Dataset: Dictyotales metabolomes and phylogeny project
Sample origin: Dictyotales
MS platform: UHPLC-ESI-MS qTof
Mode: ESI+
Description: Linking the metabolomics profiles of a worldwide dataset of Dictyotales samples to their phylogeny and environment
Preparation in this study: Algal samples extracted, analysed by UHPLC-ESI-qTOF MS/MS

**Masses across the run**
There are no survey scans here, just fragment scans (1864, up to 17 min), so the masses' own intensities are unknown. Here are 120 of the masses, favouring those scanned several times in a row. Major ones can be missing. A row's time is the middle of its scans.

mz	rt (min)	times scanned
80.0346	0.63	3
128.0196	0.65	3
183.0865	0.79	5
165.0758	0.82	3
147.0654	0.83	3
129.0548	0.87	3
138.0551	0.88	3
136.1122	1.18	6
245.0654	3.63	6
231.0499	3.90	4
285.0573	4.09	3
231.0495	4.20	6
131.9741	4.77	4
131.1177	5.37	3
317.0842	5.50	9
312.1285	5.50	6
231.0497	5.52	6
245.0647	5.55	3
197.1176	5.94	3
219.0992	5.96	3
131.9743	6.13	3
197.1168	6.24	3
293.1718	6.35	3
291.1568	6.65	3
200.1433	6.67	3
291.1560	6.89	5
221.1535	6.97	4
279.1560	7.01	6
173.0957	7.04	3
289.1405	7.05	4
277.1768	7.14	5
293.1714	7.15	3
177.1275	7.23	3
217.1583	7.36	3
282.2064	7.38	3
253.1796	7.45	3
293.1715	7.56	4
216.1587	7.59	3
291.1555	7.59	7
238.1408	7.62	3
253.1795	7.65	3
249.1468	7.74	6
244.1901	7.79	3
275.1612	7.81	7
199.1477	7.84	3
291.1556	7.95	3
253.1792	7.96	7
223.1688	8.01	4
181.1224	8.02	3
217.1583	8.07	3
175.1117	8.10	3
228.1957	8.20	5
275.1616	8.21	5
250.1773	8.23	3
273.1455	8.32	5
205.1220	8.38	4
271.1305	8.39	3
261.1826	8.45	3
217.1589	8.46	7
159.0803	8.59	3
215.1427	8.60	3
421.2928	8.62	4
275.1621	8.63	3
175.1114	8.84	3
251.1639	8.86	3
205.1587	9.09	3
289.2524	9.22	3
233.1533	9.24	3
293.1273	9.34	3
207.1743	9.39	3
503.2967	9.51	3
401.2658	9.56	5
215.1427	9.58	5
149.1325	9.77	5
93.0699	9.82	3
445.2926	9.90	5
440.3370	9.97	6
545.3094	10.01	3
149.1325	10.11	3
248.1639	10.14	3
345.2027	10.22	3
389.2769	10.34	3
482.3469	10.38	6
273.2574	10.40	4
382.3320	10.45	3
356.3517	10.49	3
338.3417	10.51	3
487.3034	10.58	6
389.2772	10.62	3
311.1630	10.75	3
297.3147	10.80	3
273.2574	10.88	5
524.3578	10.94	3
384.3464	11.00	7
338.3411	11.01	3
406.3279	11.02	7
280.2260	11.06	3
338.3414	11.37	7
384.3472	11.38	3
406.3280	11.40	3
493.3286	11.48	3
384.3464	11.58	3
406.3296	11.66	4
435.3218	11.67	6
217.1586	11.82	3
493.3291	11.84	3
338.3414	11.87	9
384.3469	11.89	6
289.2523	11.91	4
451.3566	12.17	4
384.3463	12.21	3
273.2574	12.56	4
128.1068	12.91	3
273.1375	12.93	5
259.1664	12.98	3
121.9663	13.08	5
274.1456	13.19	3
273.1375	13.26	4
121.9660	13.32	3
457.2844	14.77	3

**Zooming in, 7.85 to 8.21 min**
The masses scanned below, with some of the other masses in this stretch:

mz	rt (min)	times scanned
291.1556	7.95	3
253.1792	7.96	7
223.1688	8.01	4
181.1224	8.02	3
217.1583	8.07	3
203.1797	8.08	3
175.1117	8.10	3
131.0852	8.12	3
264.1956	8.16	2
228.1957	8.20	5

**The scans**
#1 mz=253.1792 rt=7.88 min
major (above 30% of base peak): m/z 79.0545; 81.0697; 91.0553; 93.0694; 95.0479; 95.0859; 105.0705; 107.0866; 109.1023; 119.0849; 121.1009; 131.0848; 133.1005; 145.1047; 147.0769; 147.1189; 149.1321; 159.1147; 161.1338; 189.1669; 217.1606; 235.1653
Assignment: The ion is C15H25O3+.

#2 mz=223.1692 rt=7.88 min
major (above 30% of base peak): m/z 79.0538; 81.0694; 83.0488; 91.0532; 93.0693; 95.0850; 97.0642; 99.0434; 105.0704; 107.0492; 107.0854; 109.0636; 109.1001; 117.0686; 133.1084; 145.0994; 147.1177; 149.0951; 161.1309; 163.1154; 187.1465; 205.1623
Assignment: The ion is C14H23O2+.
Fragment ions:
79.0538 C6H7+
81.0694 C6H9+
83.0488 C5H7O+
91.0532 C7H7+
93.0693 C7H9+
95.0850 C7H11+
97.0642 C6H9O+
99.0434 C5H7O2+
105.0704 C8H9+
107.0492 C7H7O+
107.0854 C8H11+
109.1001 C8H13+
147.1177 C11H15+ loss of C3H8O2
149.0951 C10H13O+ loss of C4H10O

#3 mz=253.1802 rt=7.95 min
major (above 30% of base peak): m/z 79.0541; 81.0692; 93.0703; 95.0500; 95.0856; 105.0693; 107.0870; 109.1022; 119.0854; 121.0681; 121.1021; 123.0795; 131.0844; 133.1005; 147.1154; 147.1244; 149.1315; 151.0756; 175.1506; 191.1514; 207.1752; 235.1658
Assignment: Best ion formula, uncertain: C15H25O3+. This scan alone may not settle the call.

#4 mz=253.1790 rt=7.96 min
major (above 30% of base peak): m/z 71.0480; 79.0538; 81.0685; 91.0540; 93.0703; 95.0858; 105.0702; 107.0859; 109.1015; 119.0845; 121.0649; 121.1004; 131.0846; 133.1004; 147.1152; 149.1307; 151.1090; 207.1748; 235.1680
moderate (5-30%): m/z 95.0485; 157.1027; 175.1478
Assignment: Best ion formula, uncertain: C15H25O3+.
Fragment ions:
79.0538 C6H7+
91.0540 C7H7+
93.0703 C7H9+
95.0485 C6H7O+
95.0858 C7H11+
105.0702 C8H9+
107.0859 C8H11+
109.1015 C8H13+
119.0845 C9H11+
121.0649 C8H9O+
121.1004 C9H13+
131.0846 C10H11+
133.1004 C10H13+
175.1478 C13H19+ loss of C2H6O3
207.1748 C14H23O+ loss of CH2O2

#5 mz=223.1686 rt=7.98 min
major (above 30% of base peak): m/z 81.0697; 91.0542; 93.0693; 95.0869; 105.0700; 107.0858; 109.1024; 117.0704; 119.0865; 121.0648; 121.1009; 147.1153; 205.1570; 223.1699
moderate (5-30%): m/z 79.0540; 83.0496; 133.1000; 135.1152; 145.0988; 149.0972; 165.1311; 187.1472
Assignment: The ion is C14H23O2+.

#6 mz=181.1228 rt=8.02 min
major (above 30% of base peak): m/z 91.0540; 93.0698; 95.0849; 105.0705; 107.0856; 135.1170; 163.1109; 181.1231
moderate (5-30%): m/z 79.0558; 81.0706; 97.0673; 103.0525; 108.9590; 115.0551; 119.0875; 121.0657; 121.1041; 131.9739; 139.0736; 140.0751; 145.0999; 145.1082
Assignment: Ion C11H17O2+, likely [M+H]+ of C11H16O2; structure open.
Ranked candidates for C11H16O2 [M+H]+:
Dihydroactinidiolide, CC1(C)CCCC2(C)OC(=O)C=C12, p=14%
none of these, p=86%
Fragment ions:
81.0706 C6H9+
91.0540 C7H7+ loss of C4H10O2
93.0698 C7H9+ loss of C4H8O2
95.0849 C7H11+ loss of C4H6O2
105.0705 C8H9+ loss of C3H8O2
107.0856 C8H11+ loss of C3H6O2
135.1170 C10H15+ loss of CH2O2
163.1109 C11H15O+ loss of H2O
181.1231 C11H17O2+ (precursor)

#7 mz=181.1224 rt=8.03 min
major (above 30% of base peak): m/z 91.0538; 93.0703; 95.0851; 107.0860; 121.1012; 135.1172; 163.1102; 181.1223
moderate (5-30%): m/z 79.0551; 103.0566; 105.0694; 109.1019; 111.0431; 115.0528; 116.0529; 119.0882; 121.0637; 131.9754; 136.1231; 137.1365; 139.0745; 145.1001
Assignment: Ion C11H17O2+, likely [M+H]+ of C11H16O2; structure open.
Ranked candidates for C11H16O2 [M+H]+:
Dihydroactinidiolide, CC1(C)CCCC2(C)OC(=O)C=C12, p=14%
none of these, p=86%
Fragment ions:
79.0551 C6H7+
91.0538 C7H7+ loss of C4H10O2
93.0703 C7H9+ loss of C4H8O2
95.0851 C7H11+ loss of C4H6O2
105.0694 C8H9+ loss of C3H8O2
107.0860 C8H11+ loss of C3H6O2
109.1019 C8H13+ loss of C3H4O2
111.0431 C6H7O2+ loss of C5H10
121.0637 C8H9O+ loss of C3H8O
121.1012 C9H13+ loss of C2H4O2
135.1172 C10H15+ loss of CH2O2
139.0745 C8H11O2+ loss of C3H6
145.1001 C11H13+ loss of 2 H2O
181.1223 C11H17O2+ (precursor)

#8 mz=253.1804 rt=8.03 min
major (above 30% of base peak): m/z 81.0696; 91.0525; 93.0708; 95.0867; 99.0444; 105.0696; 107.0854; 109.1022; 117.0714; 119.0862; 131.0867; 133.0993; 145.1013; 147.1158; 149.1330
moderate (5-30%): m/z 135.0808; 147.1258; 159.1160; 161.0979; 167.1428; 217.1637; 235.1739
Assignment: Fragments with one fitting formula: 167.1428 C11H19O+, 135.0808 C9H11O+, 107.0854 C8H11+, 105.0696 C8H9+, 99.0444 C5H7O2+, 81.0696 C6H9+.

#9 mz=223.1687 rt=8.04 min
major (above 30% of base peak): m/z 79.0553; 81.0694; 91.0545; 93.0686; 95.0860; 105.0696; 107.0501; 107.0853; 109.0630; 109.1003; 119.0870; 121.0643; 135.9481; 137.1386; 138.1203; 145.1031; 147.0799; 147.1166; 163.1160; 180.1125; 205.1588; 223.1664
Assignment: Mass differences fit H2O to 205.1588. Fragments with one fitting formula: 147.1166 C11H15+, 121.0643 C8H9O+, 107.0853 C8H11+, 105.0696 C8H9+, 91.0545 C7H7+, 81.0694 C6H9+. Commonly read as 91.0545 (benzyl or tropylium), though other structures fit.

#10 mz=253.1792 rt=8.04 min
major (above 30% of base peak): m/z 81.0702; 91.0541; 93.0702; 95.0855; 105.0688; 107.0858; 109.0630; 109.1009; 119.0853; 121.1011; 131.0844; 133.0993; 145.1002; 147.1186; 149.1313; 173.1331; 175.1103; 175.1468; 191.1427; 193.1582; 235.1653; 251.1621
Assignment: The ion is C15H25O3+. This scan alone may not settle the call.
Fragment ions:
81.0702 C6H9+
91.0541 C7H7+
93.0702 C7H9+
95.0855 C7H11+
105.0688 C8H9+
107.0858 C8H11+
109.1009 C8H13+
119.0853 C9H11+
121.1011 C9H13+
131.0844 C10H11+
149.1313 C11H17+
173.1331 C13H17+
191.1427 C13H19O+ loss of C2H6O2
193.1582 C13H21O+ loss of C2H4O2

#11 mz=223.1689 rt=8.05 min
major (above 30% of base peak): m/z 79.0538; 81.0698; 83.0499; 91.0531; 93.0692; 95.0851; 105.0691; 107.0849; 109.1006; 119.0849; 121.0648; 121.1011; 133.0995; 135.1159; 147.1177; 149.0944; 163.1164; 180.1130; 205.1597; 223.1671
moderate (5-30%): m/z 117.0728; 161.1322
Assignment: The ion is C14H23O2+.

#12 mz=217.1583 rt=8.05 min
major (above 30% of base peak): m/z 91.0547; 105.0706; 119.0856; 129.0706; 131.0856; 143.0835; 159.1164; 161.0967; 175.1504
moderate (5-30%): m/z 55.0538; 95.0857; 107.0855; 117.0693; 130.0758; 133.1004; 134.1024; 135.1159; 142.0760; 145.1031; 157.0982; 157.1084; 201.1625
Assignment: Mass differences fit C4H8 to 161.0967. Fragments with one fitting formula: 159.1164 C12H15+, 131.0856 C10H11+, 119.0856 C9H11+, 117.0693 C9H9+, 107.0855 C8H11+, 95.0857 C7H11+, 55.0538 C4H7+.

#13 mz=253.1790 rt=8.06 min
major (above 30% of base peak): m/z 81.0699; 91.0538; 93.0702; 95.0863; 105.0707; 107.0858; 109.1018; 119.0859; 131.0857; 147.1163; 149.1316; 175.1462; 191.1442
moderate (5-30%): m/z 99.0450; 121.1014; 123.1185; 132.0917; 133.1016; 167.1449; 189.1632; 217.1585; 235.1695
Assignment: The ion is C15H25O3+.
Fragment ions:
81.0699 C6H9+
91.0538 C7H7+
93.0702 C7H9+
95.0863 C7H11+
105.0707 C8H9+
107.0858 C8H11+
109.1018 C8H13+
119.0859 C9H11+
121.1014 C9H13+
131.0857 C10H11+
133.1016 C10H13+
147.1163 C11H15+
149.1316 C11H17+
189.1632 C14H21+ loss of CH2O2 + H2O
217.1585 C15H21O+ loss of 2 H2O
235.1695 C15H23O2+ loss of H2O

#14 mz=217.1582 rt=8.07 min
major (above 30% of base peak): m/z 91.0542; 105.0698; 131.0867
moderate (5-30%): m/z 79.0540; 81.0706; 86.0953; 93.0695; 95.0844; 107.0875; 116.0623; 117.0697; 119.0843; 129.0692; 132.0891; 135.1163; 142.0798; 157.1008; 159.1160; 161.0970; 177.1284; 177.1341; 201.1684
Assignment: Mass differences fit C4H8 to 161.0970. Fragments with one fitting formula: 157.1008 C12H13+, 135.1163 C10H15+, 129.0692 C10H9+, 117.0697 C9H9+, 105.0698 C8H9+, 93.0695 C7H9+, 91.0542 C7H7+, 79.0540 C6H7+. Commonly read as 91.0542 (benzyl or tropylium), though other structures fit.

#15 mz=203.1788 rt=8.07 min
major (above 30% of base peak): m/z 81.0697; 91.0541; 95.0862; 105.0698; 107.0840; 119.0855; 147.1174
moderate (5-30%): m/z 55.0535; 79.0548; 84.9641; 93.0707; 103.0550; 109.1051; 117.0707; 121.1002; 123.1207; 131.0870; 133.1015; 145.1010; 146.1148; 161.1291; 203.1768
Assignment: The ion is C15H23+.
Fragment ions:
55.0535 C4H7+
79.0548 C6H7+
81.0697 C6H9+
91.0541 C7H7+
93.0707 C7H9+
95.0862 C7H11+
103.0550 C8H7+
105.0698 C8H9+ loss of C7H14
117.0707 C9H9+ loss of C6H14
119.0855 C9H11+ loss of C6H12
121.1002 C9H13+ loss of C6H10
133.1015 C10H13+ loss of C5H10
145.1010 C11H13+ loss of C4H10
147.1174 C11H15+ loss of C4H8
203.1768 C15H23+ (precursor)

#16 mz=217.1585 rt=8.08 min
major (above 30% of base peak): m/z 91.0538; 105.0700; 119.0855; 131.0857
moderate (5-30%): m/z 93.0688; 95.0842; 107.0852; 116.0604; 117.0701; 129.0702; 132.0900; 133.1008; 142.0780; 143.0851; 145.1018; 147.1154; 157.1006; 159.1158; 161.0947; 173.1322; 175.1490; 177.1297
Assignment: The ion is C15H21O+. Likely class: Prenol lipids.
Fragment ions:
91.0538 C7H7+
105.0700 C8H9+
107.0852 C8H11+
117.0701 C9H9+
119.0855 C9H11+ loss of C6H10O
129.0702 C10H9+ loss of C5H12O
131.0857 C10H11+ loss of C5H10O
133.1008 C10H13+ loss of C5H8O
142.0780 C11H10+•
143.0851 C11H11+ loss of C4H10O
145.1018 C11H13+ loss of C4H8O
157.1006 C12H13+ loss of C3H8O
159.1158 C12H15+ loss of C3H6O
173.1322 C13H17+ loss of C2H4O

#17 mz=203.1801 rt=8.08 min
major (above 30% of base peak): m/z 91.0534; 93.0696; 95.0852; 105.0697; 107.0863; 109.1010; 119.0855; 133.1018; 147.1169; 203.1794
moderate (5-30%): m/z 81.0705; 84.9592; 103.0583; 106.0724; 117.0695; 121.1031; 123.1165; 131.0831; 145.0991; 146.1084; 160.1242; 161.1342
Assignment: Mass differences fit C3H6 to 161.1342, C4H8 to 147.1169. Fragments with one fitting formula: 147.1169 C11H15+, 123.1165 C9H15+, 119.0855 C9H11+, 117.0695 C9H9+, 109.1010 C8H13+, 105.0697 C8H9+, 95.0852 C7H11+, 93.0696 C7H9+.

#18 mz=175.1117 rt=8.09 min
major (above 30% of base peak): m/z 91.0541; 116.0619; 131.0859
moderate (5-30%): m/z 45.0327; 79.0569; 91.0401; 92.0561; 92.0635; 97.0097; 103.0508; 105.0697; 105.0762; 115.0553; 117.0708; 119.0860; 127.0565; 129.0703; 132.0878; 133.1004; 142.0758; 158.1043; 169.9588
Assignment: Best ion formula, uncertain: C12H15O+.
Fragment ions:
45.0327 C2H5O+
91.0541 C7H7+ loss of C5H8O
105.0697 C8H9+ loss of C4H6O
116.0619 C9H8+•
119.0860 C9H11+ loss of C3H4O
129.0703 C10H9+ loss of C2H6O
131.0859 C10H11+ loss of C2H4O
133.1004 C10H13+ loss of C2H2O

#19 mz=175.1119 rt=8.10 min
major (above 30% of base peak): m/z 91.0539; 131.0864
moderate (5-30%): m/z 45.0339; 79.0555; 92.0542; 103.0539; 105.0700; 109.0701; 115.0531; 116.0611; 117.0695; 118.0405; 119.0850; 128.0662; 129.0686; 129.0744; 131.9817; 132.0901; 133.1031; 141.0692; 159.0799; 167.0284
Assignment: Best ion formula, uncertain: C12H15O+. This scan alone may not settle the call.
Fragment ions:
45.0339 C2H5O+
91.0539 C7H7+ loss of C5H8O
103.0539 C8H7+ loss of C4H8O
105.0700 C8H9+ loss of C4H6O
116.0611 C9H8+•
117.0695 C9H9+ loss of C3H6O
118.0405 C8H6O+•
119.0850 C9H11+ loss of C3H4O
131.0864 C10H11+ loss of C2H4O
141.0692 C11H9+
159.0799 C11H11O+ loss of CH4

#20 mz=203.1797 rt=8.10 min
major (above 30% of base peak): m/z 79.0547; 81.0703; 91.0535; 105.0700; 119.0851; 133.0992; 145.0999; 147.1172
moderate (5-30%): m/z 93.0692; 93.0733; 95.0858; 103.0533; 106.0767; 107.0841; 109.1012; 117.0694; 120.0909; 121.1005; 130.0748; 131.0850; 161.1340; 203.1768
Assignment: The ion is C15H23+.
Fragment ions:
79.0547 C6H7+
81.0703 C6H9+
91.0535 C7H7+
93.0692 C7H9+
95.0858 C7H11+
103.0533 C8H7+
105.0700 C8H9+ loss of C7H14
106.0767 C8H10+•
109.1012 C8H13+ loss of C7H10
117.0694 C9H9+ loss of C6H14
119.0851 C9H11+ loss of C6H12
121.1005 C9H13+ loss of C6H10
131.0850 C10H11+ loss of C5H12
147.1172 C11H15+ loss of C4H8
203.1768 C15H23+ (precursor)

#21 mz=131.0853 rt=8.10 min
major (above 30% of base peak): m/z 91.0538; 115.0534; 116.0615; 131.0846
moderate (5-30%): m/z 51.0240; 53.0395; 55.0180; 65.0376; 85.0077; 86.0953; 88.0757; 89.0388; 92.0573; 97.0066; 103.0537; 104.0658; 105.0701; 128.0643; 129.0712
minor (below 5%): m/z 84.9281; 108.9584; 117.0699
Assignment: Mass differences fit C3H6 to 89.0388. Fragments with one fitting formula: 105.0701 C8H9+, 103.0537 C8H7+, 91.0538 C7H7+, 89.0388 C7H5+. Commonly read as 91.0538 (benzyl or tropylium), though other structures fit.

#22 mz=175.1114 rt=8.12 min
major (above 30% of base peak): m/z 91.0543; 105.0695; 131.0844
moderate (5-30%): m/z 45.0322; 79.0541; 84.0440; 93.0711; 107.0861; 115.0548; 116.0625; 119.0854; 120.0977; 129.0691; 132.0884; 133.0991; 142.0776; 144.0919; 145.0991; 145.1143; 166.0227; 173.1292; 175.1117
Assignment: Best ion formula, uncertain: C12H15O+.
Fragment ions:
79.0541 C6H7+ loss of C6H8O
91.0543 C7H7+ loss of C5H8O
105.0695 C8H9+ loss of C4H6O
107.0861 C8H11+ loss of C4H4O
115.0548 C9H7+ loss of C3H8O
116.0625 C9H8+•
119.0854 C9H11+ loss of C3H4O
129.0691 C10H9+ loss of C2H6O
131.0844 C10H11+ loss of C2H4O
175.1117 C12H15O+ (precursor)

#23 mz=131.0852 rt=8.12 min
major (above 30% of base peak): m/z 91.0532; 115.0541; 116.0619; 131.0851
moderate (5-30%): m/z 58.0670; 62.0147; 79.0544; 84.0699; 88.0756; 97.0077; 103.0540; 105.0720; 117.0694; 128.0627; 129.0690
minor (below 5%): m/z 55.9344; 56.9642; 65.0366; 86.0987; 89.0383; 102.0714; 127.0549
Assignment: The ion is C10H11+. Possibly formed in the source.
Fragment ions:
79.0544 C6H7+ loss of C4H4
89.0383 C7H5+ loss of C3H6
91.0532 C7H7+ loss of C3H4
103.0540 C8H7+ loss of C2H4
115.0541 C9H7+ loss of CH4
116.0619 C9H8+•
117.0694 C9H9+ loss of CH2
131.0851 C10H11+ (precursor)

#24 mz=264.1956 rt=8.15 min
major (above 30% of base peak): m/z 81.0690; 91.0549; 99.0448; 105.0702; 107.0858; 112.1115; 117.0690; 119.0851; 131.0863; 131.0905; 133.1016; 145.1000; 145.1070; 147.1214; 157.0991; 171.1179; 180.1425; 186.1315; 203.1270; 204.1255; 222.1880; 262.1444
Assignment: Fragments with one fitting formula: 119.0851 C9H11+, 112.1115 C7H14N+, 107.0858 C8H11+, 105.0702 C8H9+.

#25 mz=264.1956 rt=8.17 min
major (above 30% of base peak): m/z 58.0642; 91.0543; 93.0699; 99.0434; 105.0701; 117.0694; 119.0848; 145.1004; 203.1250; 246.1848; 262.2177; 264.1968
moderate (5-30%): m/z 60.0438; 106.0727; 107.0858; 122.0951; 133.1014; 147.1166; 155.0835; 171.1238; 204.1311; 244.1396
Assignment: Best ion formula, uncertain: C16H26NO2+.
Fragment ions:
58.0642 C3H8N+
60.0438 C2H6NO+
91.0543 C7H7+
93.0699 C7H9+
99.0434 C5H7O2+
105.0701 C8H9+
107.0858 C8H11+
117.0694 C9H9+
119.0848 C9H11+
133.1014 C10H13+
145.1004 C11H13+
147.1166 C11H15+
246.1848 C16H24NO+ loss of H2O
264.1968 C16H26NO2+ (precursor)

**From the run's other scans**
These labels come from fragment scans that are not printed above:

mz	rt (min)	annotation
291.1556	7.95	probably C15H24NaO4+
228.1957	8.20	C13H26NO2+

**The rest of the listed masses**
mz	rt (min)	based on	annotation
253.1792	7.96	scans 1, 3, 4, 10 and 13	probably C15H25O3+
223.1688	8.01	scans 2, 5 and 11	C14H23O2+
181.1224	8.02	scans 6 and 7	probably C11H16O2 [M+H]+
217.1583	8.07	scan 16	C15H21O+
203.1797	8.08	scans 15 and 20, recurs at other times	C15H23+ (perhaps background, or a peak's tail)
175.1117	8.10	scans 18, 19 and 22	tentatively C12H15O+
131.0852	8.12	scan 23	probably C10H11+
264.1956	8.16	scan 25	tentatively C16H26NO2+